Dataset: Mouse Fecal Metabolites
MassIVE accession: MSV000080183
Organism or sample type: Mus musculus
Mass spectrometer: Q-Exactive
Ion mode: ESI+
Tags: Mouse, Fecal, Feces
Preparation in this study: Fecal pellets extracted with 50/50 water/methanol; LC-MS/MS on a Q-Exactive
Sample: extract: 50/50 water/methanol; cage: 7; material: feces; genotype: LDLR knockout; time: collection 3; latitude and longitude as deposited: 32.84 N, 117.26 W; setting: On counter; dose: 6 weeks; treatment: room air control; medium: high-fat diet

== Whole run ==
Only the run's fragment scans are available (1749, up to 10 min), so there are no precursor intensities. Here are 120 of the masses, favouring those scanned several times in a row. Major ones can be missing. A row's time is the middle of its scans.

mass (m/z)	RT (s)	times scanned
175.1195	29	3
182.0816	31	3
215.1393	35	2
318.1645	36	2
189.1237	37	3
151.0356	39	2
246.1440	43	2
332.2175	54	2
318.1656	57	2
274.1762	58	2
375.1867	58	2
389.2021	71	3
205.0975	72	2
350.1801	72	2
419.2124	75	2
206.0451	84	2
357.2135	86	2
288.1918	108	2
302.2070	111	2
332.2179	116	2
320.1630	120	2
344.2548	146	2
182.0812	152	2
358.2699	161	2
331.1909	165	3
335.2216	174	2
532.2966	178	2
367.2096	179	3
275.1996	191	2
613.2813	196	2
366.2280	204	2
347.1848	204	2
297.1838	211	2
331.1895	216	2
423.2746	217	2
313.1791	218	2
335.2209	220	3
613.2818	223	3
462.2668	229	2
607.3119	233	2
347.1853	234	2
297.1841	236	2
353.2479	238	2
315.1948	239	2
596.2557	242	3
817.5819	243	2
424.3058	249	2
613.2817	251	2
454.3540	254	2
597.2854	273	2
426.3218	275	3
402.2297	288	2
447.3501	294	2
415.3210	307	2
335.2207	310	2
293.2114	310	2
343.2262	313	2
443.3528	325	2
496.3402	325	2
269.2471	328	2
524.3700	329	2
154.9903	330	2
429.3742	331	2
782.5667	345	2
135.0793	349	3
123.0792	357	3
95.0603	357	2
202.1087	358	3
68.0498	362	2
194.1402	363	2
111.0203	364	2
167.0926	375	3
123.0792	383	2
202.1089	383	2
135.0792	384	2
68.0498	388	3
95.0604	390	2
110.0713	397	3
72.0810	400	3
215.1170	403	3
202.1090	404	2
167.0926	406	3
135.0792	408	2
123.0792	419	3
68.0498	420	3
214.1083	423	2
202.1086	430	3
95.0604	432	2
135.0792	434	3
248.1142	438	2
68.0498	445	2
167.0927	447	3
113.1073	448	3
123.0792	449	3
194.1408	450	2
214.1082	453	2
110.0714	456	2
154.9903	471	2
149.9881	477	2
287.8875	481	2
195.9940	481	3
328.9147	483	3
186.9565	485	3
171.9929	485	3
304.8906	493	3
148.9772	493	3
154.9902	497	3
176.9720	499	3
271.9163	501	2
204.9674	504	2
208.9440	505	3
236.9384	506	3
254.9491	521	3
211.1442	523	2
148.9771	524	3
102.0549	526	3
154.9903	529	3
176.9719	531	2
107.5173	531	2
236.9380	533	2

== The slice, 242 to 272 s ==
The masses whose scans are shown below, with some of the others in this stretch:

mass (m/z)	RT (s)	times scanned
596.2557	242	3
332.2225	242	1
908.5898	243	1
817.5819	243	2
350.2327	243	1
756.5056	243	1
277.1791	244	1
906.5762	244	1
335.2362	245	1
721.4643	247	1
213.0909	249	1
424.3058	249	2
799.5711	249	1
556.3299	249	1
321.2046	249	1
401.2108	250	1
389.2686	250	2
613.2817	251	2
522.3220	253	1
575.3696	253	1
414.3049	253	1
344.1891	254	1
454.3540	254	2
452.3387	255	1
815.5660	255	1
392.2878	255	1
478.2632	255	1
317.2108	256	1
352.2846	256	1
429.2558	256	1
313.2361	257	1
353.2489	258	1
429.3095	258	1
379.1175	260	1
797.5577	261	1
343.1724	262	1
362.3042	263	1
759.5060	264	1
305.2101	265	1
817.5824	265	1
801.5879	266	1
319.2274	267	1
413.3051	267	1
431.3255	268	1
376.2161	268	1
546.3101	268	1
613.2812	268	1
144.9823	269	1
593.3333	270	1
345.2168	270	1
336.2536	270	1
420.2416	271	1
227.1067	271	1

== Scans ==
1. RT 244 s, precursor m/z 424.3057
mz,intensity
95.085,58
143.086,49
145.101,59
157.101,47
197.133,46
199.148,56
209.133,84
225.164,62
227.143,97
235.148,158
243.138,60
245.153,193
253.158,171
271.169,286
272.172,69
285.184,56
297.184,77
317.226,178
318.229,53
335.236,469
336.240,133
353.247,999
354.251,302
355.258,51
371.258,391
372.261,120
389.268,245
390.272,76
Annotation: [M+NH4]+ of C24H38O5; best candidate, uncertain: 7-Ketodeoxycholic acid, CC(CCC(=O)O)C1CCC2C3C(=O)CC4CC(O)CCC4(C)C3CC(O)C12C. Likely class: Steroids and steroid derivatives.
Candidates for C24H38O5 [M+NH4]+, with the chance of each: 7-Ketodeoxycholic acid, CC(CCC(=O)O)C1CCC2C3C(=O)CC4CC(O)CCC4(C)C3CC(O)C12C, p=0.67; something else, p=0.33
Assigned peaks: 95.085 C7H11+; 143.086 C11H11+; 145.101 C11H13+; 157.101 C12H13+; 197.133 C15H17+; 199.148 C15H19+; 209.133 C16H17+; 225.164 C17H21+; 227.143 C16H19O+; 335.236 C24H31O+; 353.247 C24H33O2+; 371.258 C24H35O3+; 389.268 C24H37O4+

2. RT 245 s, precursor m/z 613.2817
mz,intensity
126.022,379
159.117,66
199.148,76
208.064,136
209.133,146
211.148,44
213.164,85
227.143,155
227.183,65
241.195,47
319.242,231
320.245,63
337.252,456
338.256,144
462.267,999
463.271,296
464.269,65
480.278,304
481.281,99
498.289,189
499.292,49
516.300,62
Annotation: Tentatively 3-Sulfocholyltaurine, CC(CCC(=O)NCCS(=O)(=O)O)C1CCC2C3C(O)CC4CC(OS(=O)(=O)O)CCC4(C)C3CC(O)C12C or a related isomer (C26H45NO10S2, [M+NH4]+). Likely class: Steroids and steroid derivatives.
Candidates for C26H45NO10S2 [M+NH4]+, with the chance of each: 3-Sulfocholyltaurine, CC(CCC(=O)NCCS(=O)(=O)O)C1CCC2C3C(O)CC4CC(OS(=O)(=O)O)CCC4(C)C3CC(O)C12C, p=0.28; CC(CCC(=O)NCCS(=O)(=O)O)C1CCC2C3C(OS(=O)(=O)O)CC4CC(O)CCC4(C)C3CC(O)C12C, p=0.14; CC(CCC(=O)NCCS(=O)(=O)O)C1CCC2C3C(O)CC4CC(O)CCC4(C)C3CC(OS(=O)(=O)O)C12C (in silico), p=0.03; something else, p=0.55
Assigned peaks: 126.022 C2H8NO3S+; 159.117 C12H15+; 199.148 C15H19+; 208.064 C7H14NO4S+; 211.148 C16H19+; 213.164 C16H21+; 227.143 C16H19O+; 227.183 C14H27S+; 241.195 C18H25+; 462.267 C22H40NO9+; 498.289 C23H48NO6S2+; 516.300 C26H46NO7S+

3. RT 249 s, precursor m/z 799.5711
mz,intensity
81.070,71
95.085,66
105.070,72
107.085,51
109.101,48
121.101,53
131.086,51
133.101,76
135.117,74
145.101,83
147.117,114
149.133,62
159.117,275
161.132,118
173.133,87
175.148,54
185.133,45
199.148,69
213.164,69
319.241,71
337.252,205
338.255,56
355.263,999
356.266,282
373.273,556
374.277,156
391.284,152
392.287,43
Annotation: Low-mass fragments fit 173.133 C13H17+, 161.132 C12H17+, 159.117 C12H15+, 149.133 C11H17+, 147.117 C11H15+, 145.101 C11H13+, 135.117 C10H15+, 133.101 C10H13+, 131.086 C10H11+, 121.101 C9H13+, 107.085 C8H11+, 105.070 C8H9+, 95.085 C7H11+, 81.070 C6H9+. No formula scored well. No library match.

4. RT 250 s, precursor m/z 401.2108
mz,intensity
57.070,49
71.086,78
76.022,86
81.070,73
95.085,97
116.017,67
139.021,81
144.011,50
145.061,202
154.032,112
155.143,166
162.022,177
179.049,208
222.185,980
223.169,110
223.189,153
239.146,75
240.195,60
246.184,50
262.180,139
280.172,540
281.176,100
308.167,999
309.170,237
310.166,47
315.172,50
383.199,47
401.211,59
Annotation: C19H33N2O5S+; most likely C19H32N2O5S as [M+H]+. No structure assigned. Likely class: Carboxylic acids and derivatives.
Assigned peaks: 57.070 C4H9+; 71.086 C5H11+; 76.022 C2H6NS+; 81.070 C6H9+; 95.085 C7H11+; 116.017 C4H6NOS+; 139.021 C7H7OS+; 144.011 C5H6NO2S+; 145.061 C5H9N2O3+; 154.032 C7H8NOS+; 155.143 C10H19O+; 162.022 C5H8NO3S+; 222.185 C14H24NO+; 223.169 C14H23O2+; 239.146 C14H23OS+; 240.195 C14H26NO2+; 246.184 C16H24NO+; 262.180 C16H24NO2+; 280.172 C16H26NOS+; 308.167 C17H26NO2S+; 383.199 C19H31N2O4S+; 401.211 C19H33N2O5S+ (precursor)

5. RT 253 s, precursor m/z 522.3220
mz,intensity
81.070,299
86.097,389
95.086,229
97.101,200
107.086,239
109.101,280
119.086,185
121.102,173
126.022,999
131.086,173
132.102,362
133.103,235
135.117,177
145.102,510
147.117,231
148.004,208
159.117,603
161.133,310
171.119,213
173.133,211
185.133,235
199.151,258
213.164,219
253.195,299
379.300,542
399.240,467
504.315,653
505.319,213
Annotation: Best ion formula, uncertain: C29H48NO5S+. Likely class: Steroids and steroid derivatives.
Assigned peaks: 81.070 C6H9+; 86.097 C5H12N+; 95.086 C7H11+; 97.101 C7H13+; 107.086 C8H11+; 109.101 C8H13+; 119.086 C9H11+; 121.102 C9H13+; 126.022 C2H8NO3S+; 131.086 C10H11+; 132.102 C6H14NO2+; 135.117 C10H15+; 145.102 C11H13+; 147.117 C11H15+; 159.117 C12H15+; 161.133 C12H17+; 171.119 C10H19S+; 173.133 C13H17+; 185.133 C14H17+; 199.151 C12H23S+; 213.164 C16H21+; 253.195 C19H25+; 379.300 C27H39O+; 504.315 C29H46NO4S+

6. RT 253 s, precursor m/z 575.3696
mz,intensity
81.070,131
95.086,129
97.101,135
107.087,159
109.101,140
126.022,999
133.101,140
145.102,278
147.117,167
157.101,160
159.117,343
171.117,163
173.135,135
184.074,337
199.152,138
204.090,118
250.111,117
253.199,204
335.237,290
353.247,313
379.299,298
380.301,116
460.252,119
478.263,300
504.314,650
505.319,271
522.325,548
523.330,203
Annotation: Low-mass fragments fit 171.117 C13H15+, 159.117 C12H15+, 157.101 C12H13+, 147.117 C11H15+, 145.102 C11H13+, 133.101 C10H13+, 109.101 C8H13+, 97.101 C7H13+, 95.086 C7H11+, 81.070 C6H9+. No formula scored well. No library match. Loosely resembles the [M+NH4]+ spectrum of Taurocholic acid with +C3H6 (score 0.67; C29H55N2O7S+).

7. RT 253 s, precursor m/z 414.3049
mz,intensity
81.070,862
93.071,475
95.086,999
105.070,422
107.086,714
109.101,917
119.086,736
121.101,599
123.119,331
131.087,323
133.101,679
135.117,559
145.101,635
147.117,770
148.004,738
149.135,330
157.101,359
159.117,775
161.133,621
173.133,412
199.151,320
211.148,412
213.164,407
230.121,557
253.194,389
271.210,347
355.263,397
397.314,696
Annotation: Best ion formula, uncertain: C27H41O3+. What was isolated is the M+1 isotope of that ion.

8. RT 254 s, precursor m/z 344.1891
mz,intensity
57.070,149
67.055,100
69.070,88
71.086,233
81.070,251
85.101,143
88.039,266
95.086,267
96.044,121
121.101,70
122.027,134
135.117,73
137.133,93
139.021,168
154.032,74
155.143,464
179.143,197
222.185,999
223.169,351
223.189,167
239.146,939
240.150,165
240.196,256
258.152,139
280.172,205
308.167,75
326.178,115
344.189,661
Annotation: C17H30NO4S+; most likely C17H29NO4S as [M+H]+. No structure assigned. Likely class: Carboxylic acids and derivatives.
Assigned peaks: 57.070 C4H9+; 67.055 C5H7+; 69.070 C5H9+; 71.086 C5H11+; 81.070 C6H9+; 85.101 C6H13+; 88.039 C3H6NO2+; 95.086 C7H11+; 96.044 C5H6NO+; 121.101 C9H13+; 122.027 C3H8NO2S+; 135.117 C10H15+; 137.133 C10H17+; 139.021 C7H7OS+; 154.032 C7H8NOS+; 155.143 C10H19O+; 179.143 C12H19O+; 222.185 C14H24NO+; 223.169 C14H23O2+; 239.146 C14H23OS+; 240.196 C14H26NO2+; 258.152 C13H24NO2S+; 280.172 C16H26NOS+; 308.167 C17H26NO2S+; 326.178 C17H28NO3S+; 344.189 C17H30NO4S+ (precursor)

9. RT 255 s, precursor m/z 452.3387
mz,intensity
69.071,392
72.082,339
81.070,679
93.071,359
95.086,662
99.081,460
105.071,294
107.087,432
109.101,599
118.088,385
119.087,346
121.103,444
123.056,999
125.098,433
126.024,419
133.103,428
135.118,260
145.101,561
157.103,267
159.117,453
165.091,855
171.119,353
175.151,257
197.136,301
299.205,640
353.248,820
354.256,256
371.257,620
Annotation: Composition C26H46NO5+; not identified further. Likely class: Steroids and steroid derivatives.
Assigned peaks: 69.071 C5H9+; 81.070 C6H9+; 93.071 C7H9+; 95.086 C7H11+; 99.081 C6H11O+; 105.071 C8H9+; 107.087 C8H11+; 109.101 C8H13+; 145.101 C11H13+; 159.117 C12H15+; 165.091 C10H13O2+; 353.248 C24H33O2+; 354.256 C24H34O2+•; 371.257 C24H35O3+

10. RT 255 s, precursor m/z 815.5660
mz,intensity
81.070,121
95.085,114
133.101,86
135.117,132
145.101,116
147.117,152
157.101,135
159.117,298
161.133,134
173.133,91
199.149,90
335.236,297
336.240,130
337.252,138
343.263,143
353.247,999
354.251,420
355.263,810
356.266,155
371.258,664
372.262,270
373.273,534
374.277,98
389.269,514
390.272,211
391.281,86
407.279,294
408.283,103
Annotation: Low-mass fragments fit 173.133 C13H17+, 161.133 C12H17+, 159.117 C12H15+, 157.101 C12H13+, 147.117 C11H15+, 145.101 C11H13+, 135.117 C10H15+, 133.101 C10H13+, 95.085 C7H11+, 81.070 C6H9+. No formula scored well. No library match.

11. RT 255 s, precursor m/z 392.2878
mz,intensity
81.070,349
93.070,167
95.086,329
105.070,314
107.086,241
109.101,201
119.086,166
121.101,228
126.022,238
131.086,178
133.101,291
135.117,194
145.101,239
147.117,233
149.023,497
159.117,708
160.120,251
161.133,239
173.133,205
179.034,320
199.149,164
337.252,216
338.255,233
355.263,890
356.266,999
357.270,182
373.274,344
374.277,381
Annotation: C24H39O4+; most likely C24H38O4 as [M+H]+. No structure assigned. Likely class: Steroids and steroid derivatives. What was isolated is the M+1 isotope of that ion.

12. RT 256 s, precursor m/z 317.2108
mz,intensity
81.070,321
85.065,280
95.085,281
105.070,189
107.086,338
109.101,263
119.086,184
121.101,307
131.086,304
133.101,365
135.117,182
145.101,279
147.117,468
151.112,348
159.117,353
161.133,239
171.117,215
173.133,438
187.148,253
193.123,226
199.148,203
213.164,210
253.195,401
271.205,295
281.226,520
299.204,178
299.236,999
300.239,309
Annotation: Composition C20H29O3+; not identified further.
Candidates for C20H28O3 [M+H]+, with the chance of each: CC(C)(O)c1ccc2c(c1)CCC1C(C)(C(=O)O)CCCC21C, p=0.30; Gibberellin A12 aldehyde, C=C1CC23CC1CCC2C1(C)CCCC(C)(C(=O)O)C1C3C=O, p=0.08; C=C1CCC2C(C)(C(=O)O)CCCC2(C)C1CCc1ccoc1, p=0.05; something else, p=0.57
Assigned peaks: 81.070 C6H9+; 85.065 C5H9O+; 95.085 C7H11+; 105.070 C8H9+; 107.086 C8H11+; 109.101 C8H13+; 119.086 C9H11+; 121.101 C9H13+; 131.086 C10H11+; 133.101 C10H13+; 135.117 C10H15+; 145.101 C11H13+; 147.117 C11H15+; 151.112 C10H15O+; 159.117 C12H15+; 161.133 C12H17+; 171.117 C13H15+; 173.133 C13H17+; 187.148 C14H19+; 193.123 C12H17O2+; 199.148 C15H19+; 213.164 C16H21+; 253.195 C19H25+; 271.205 C19H27O+

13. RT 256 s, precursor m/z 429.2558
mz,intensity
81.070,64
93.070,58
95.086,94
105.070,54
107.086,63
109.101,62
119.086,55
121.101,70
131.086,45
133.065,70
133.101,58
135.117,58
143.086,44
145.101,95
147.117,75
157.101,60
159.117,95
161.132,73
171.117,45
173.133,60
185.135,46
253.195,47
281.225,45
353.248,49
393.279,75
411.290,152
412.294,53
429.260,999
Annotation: Precursor loses HCl to 393.279. Low-mass fragments fit 173.133 C13H17+, 171.117 C13H15+, 161.132 C12H17+, 159.117 C12H15+, 157.101 C12H13+, 147.117 C11H15+, 145.101 C11H13+, 143.086 C11H11+, 135.117 C10H15+, 133.101 C10H13+, 131.086 C10H11+, 121.101 C9H13+, 119.086 C9H11+, 109.101 C8H13+, 107.086 C8H11+, 105.070 C8H9+, 95.086 C7H11+, 93.070 C7H9+, 81.070 C6H9+. No formula scored well. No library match.

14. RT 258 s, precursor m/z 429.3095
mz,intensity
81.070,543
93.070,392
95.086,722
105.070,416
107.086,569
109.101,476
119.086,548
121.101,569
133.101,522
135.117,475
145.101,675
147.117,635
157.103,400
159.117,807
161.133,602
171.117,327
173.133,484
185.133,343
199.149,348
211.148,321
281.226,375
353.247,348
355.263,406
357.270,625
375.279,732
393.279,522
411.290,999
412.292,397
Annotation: Best ion formula, uncertain: C21H41N4O5+. This spectrum alone may not be enough to confirm it.
Assigned peaks: 81.070 C6H9+; 93.070 C7H9+; 95.086 C7H11+; 105.070 C8H9+; 107.086 C8H11+; 109.101 C8H13+; 119.086 C9H11+; 121.101 C9H13+; 133.101 C10H13+; 135.117 C10H15+; 145.101 C11H13+; 147.117 C11H15+; 159.117 C12H15+; 161.133 C12H17+; 171.117 C13H15+; 173.133 C13H17+; 185.133 C14H17+; 199.149 C15H19+; 211.148 C16H19+

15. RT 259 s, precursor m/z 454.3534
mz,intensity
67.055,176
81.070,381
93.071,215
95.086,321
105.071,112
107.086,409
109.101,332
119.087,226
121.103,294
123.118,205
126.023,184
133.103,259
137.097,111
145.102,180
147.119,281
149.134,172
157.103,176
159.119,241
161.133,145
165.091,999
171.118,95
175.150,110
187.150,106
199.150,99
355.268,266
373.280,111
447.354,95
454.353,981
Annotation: C26H48NO5+; most likely C26H44O5 as [M+NH4]+. No structure assigned.
Assigned peaks: 67.055 C5H7+; 81.070 C6H9+; 93.071 C7H9+; 95.086 C7H11+; 105.071 C8H9+; 107.086 C8H11+; 109.101 C8H13+; 123.118 C9H15+; 137.097 C9H13O+; 145.102 C11H13+; 161.133 C12H17+; 165.091 C10H13O2+; 171.118 C13H15+; 454.353 C26H48NO5+ (precursor)

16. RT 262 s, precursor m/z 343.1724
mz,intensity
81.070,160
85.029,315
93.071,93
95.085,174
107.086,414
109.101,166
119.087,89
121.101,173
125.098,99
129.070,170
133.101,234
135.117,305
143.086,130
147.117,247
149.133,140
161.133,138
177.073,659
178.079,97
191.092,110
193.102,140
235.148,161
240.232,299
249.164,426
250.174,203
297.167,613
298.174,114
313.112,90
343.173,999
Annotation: Best ion formula, uncertain: C21H27O2S+.
Assigned peaks: 81.070 C6H9+; 85.029 C4H5O2+; 93.071 C7H9+; 95.085 C7H11+; 107.086 C8H11+; 109.101 C8H13+; 121.101 C9H13+; 129.070 C10H9+; 133.101 C10H13+; 135.117 C10H15+; 143.086 C11H11+; 147.117 C11H15+; 149.133 C11H17+; 161.133 C12H17+; 177.073 C11H13S+; 193.102 C15H13+; 235.148 C18H19+; 249.164 C19H21+; 297.167 C20H25S+; 298.174 C20H26S+•; 343.173 C21H27O2S+ (precursor)

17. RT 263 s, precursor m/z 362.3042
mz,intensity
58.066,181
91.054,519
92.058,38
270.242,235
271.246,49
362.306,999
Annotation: Likely C[N+](C)(CCCCCCCCCCCCCC(=O)O)Cc1ccccc1 or a close isomer (C23H40NO2, [M]+). Likely class: Benzene and substituted derivatives.
Assigned peaks: 58.066 C3H8N+; 91.054 C7H7+; 270.242 C16H32NO2+; 362.306 C23H40NO2+ (precursor)

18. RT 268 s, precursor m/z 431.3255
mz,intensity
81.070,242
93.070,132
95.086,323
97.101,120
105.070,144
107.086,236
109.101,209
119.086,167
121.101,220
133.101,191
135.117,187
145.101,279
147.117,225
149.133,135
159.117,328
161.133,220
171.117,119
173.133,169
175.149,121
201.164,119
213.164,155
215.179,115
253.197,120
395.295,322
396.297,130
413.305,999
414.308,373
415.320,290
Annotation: Low-mass fragments fit 173.133 C13H17+, 171.117 C13H15+, 161.133 C12H17+, 159.117 C12H15+, 149.133 C11H17+, 147.117 C11H15+, 145.101 C11H13+, 135.117 C10H15+, 133.101 C10H13+, 121.101 C9H13+, 119.086 C9H11+, 109.101 C8H13+, 107.086 C8H11+, 105.070 C8H9+, 97.101 C7H13+, 95.086 C7H11+, 93.070 C7H9+, 81.070 C6H9+. No formula scored well. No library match.

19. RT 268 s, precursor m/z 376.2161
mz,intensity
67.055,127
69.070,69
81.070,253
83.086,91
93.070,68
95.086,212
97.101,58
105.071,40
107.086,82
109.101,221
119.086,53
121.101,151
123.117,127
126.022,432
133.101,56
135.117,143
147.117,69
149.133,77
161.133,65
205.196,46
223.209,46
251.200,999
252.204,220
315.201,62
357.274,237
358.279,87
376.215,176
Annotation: Tentatively the lipid FA 16:2;O amide of taurine (C18H33NO5S, [M+H]+).
Assigned peaks: 67.055 C5H7+; 69.070 C5H9+; 81.070 C6H9+; 83.086 C6H11+; 93.070 C7H9+; 95.086 C7H11+; 97.101 C7H13+; 107.086 C8H11+; 109.101 C8H13+; 119.086 C9H11+; 121.101 C9H13+; 123.117 C9H15+; 126.022 C2H8NO3S+; 133.101 C10H13+; 135.117 C10H15+; 147.117 C11H15+; 149.133 C11H17+; 161.133 C12H17+; 205.196 C15H25+; 251.200 C16H27O2+; 315.201 C17H31O3S+; 376.215 C18H34NO5S+ (precursor)

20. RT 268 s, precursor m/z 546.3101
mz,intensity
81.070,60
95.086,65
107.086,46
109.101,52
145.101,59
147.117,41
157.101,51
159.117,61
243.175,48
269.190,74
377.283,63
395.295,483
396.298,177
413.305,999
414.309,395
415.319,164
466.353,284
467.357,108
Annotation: Best ion formula, uncertain: C27H48NO8S+. A better scan would help confirm this.

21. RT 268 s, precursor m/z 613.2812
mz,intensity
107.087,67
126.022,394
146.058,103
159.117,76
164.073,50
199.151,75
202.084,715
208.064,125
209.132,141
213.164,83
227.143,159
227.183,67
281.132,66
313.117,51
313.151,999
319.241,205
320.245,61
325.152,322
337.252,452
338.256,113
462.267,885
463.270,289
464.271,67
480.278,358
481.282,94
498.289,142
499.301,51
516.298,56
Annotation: Tentatively 3-Sulfocholyltaurine, CC(CCC(=O)NCCS(=O)(=O)O)C1CCC2C3C(O)CC4CC(OS(=O)(=O)O)CCC4(C)C3CC(O)C12C or a related isomer (C26H45NO10S2, [M+NH4]+). Likely class: Steroids and steroid derivatives.
Candidates for C26H45NO10S2 [M+NH4]+, with the chance of each: 3-Sulfocholyltaurine, CC(CCC(=O)NCCS(=O)(=O)O)C1CCC2C3C(O)CC4CC(OS(=O)(=O)O)CCC4(C)C3CC(O)C12C, p=0.16; CC(CCC(=O)NCCS(=O)(=O)O)C1CCC2C3C(OS(=O)(=O)O)CC4CC(O)CCC4(C)C3CC(O)C12C, p=0.04; something else, p=0.80
Assigned peaks: 107.087 C8H11+; 126.022 C2H8NO3S+; 159.117 C12H15+; 199.151 C12H23S+; 208.064 C7H14NO4S+; 213.164 C16H21+; 227.143 C16H19O+; 227.183 C14H27S+; 313.117 C17H17N2O4+; 462.267 C22H40NO9+; 498.289 C23H48NO6S2+; 499.301 C25H43N2O8+; 516.298 C26H46NO7S+

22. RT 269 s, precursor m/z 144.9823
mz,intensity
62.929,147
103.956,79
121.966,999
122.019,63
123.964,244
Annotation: Likely inorganic or metal-containing ion.

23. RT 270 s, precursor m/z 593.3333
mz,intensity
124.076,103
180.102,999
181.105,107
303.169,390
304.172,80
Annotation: [M+H]+ of C33H44N4O6; best candidate, uncertain: Urobilinogen, CCC1=C(C)C(Cc2[nH]c(Cc3[nH]c(CC4NC(=O)C(C)=C4CC)c(C)c3CCC(=O)O)c(CCC(=O)O)c2C)NC1=O. Likely class: Tetrapyrroles and derivatives.
Candidates for C33H44N4O6 [M+H]+, with the chance of each: Urobilinogen, CCC1=C(C)C(Cc2[nH]c(Cc3[nH]c(CC4NC(=O)C(C)=C4CC)c(C)c3CCC(=O)O)c(CCC(=O)O)c2C)NC1=O, p=0.65; CCC1=C(C)C(Cc2[nH]c(Cc3[nH]c(CC4NC(=O)C(CC)=C4C)c(C)c3CCC(=O)O)c(CCC(=O)O)c2C)NC1=O, p=0.06; something else, p=0.29
Assigned peaks: 124.076 C7H10NO+; 180.102 C10H14NO2+; 303.169 C17H23N2O3+

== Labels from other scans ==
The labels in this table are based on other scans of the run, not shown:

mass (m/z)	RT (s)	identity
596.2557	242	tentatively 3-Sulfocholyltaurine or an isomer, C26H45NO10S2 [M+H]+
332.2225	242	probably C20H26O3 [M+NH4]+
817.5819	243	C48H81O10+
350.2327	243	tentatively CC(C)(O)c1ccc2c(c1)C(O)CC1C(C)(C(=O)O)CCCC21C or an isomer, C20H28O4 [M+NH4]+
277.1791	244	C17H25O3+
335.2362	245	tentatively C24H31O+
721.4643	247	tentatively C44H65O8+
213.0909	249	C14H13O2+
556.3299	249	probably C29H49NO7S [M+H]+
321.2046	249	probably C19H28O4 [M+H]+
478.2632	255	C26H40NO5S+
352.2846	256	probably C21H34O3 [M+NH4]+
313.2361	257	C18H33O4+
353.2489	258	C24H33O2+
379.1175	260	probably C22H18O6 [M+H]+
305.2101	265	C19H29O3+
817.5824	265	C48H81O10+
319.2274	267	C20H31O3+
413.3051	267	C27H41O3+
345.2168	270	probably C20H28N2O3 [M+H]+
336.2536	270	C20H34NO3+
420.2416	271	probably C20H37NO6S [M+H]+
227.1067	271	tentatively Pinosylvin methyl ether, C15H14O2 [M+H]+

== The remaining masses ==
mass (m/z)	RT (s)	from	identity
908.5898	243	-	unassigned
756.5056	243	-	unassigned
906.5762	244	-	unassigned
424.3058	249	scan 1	tentatively 7-Ketodeoxycholic acid, C24H38O5 [M+NH4]+
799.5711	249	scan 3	unassigned
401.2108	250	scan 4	probably C19H32N2O5S [M+H]+
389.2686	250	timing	probably [M+H-H2O]+ of the molecule that gives 424.3058 (tentatively 7-Ketodeoxycholic acid)
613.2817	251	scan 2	tentatively 3-Sulfocholyltaurine or an isomer, C26H45NO10S2 [M+NH4]+
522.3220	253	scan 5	tentatively C29H48NO5S+
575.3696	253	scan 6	unassigned
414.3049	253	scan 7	perhaps an isotope peak of C27H41O3+
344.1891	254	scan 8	probably C17H29NO4S [M+H]+
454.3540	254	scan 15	probably C26H44O5 [M+NH4]+
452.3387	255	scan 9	C26H46NO5+
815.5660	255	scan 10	unassigned
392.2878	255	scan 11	perhaps an isotope peak of C24H39O4+
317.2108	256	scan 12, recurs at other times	C20H29O3+ (perhaps background, or a peak's tail)
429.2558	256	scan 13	unassigned
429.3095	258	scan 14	tentatively C21H41N4O5+
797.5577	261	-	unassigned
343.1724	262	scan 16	tentatively C21H27O2S+
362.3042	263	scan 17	likely C[N+](C)(CCCCCCCCCCCCCC(=O)O)Cc1ccccc1 or an isomer, C23H40NO2 [M]+
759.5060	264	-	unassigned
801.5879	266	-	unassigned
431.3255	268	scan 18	unassigned
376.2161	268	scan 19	tentatively FA 16:2;O amide of taurine, C18H33NO5S [M+H]+
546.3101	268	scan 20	tentatively C27H48NO8S+
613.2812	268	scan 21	tentatively 3-Sulfocholyltaurine or an isomer, C26H45NO10S2 [M+NH4]+
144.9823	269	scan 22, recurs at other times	probably an inorganic or metal-containing ion (perhaps background, or a peak's tail)
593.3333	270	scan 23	tentatively Urobilinogen, C33H44N4O6 [M+H]+

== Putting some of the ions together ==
- At 249 s, 2 masses probably come from one molecule, tentatively 7-Ketodeoxycholic acid (C24H38O5): 424.3058 [M+NH4]+ and 389.2686 [M+H-H2O]+.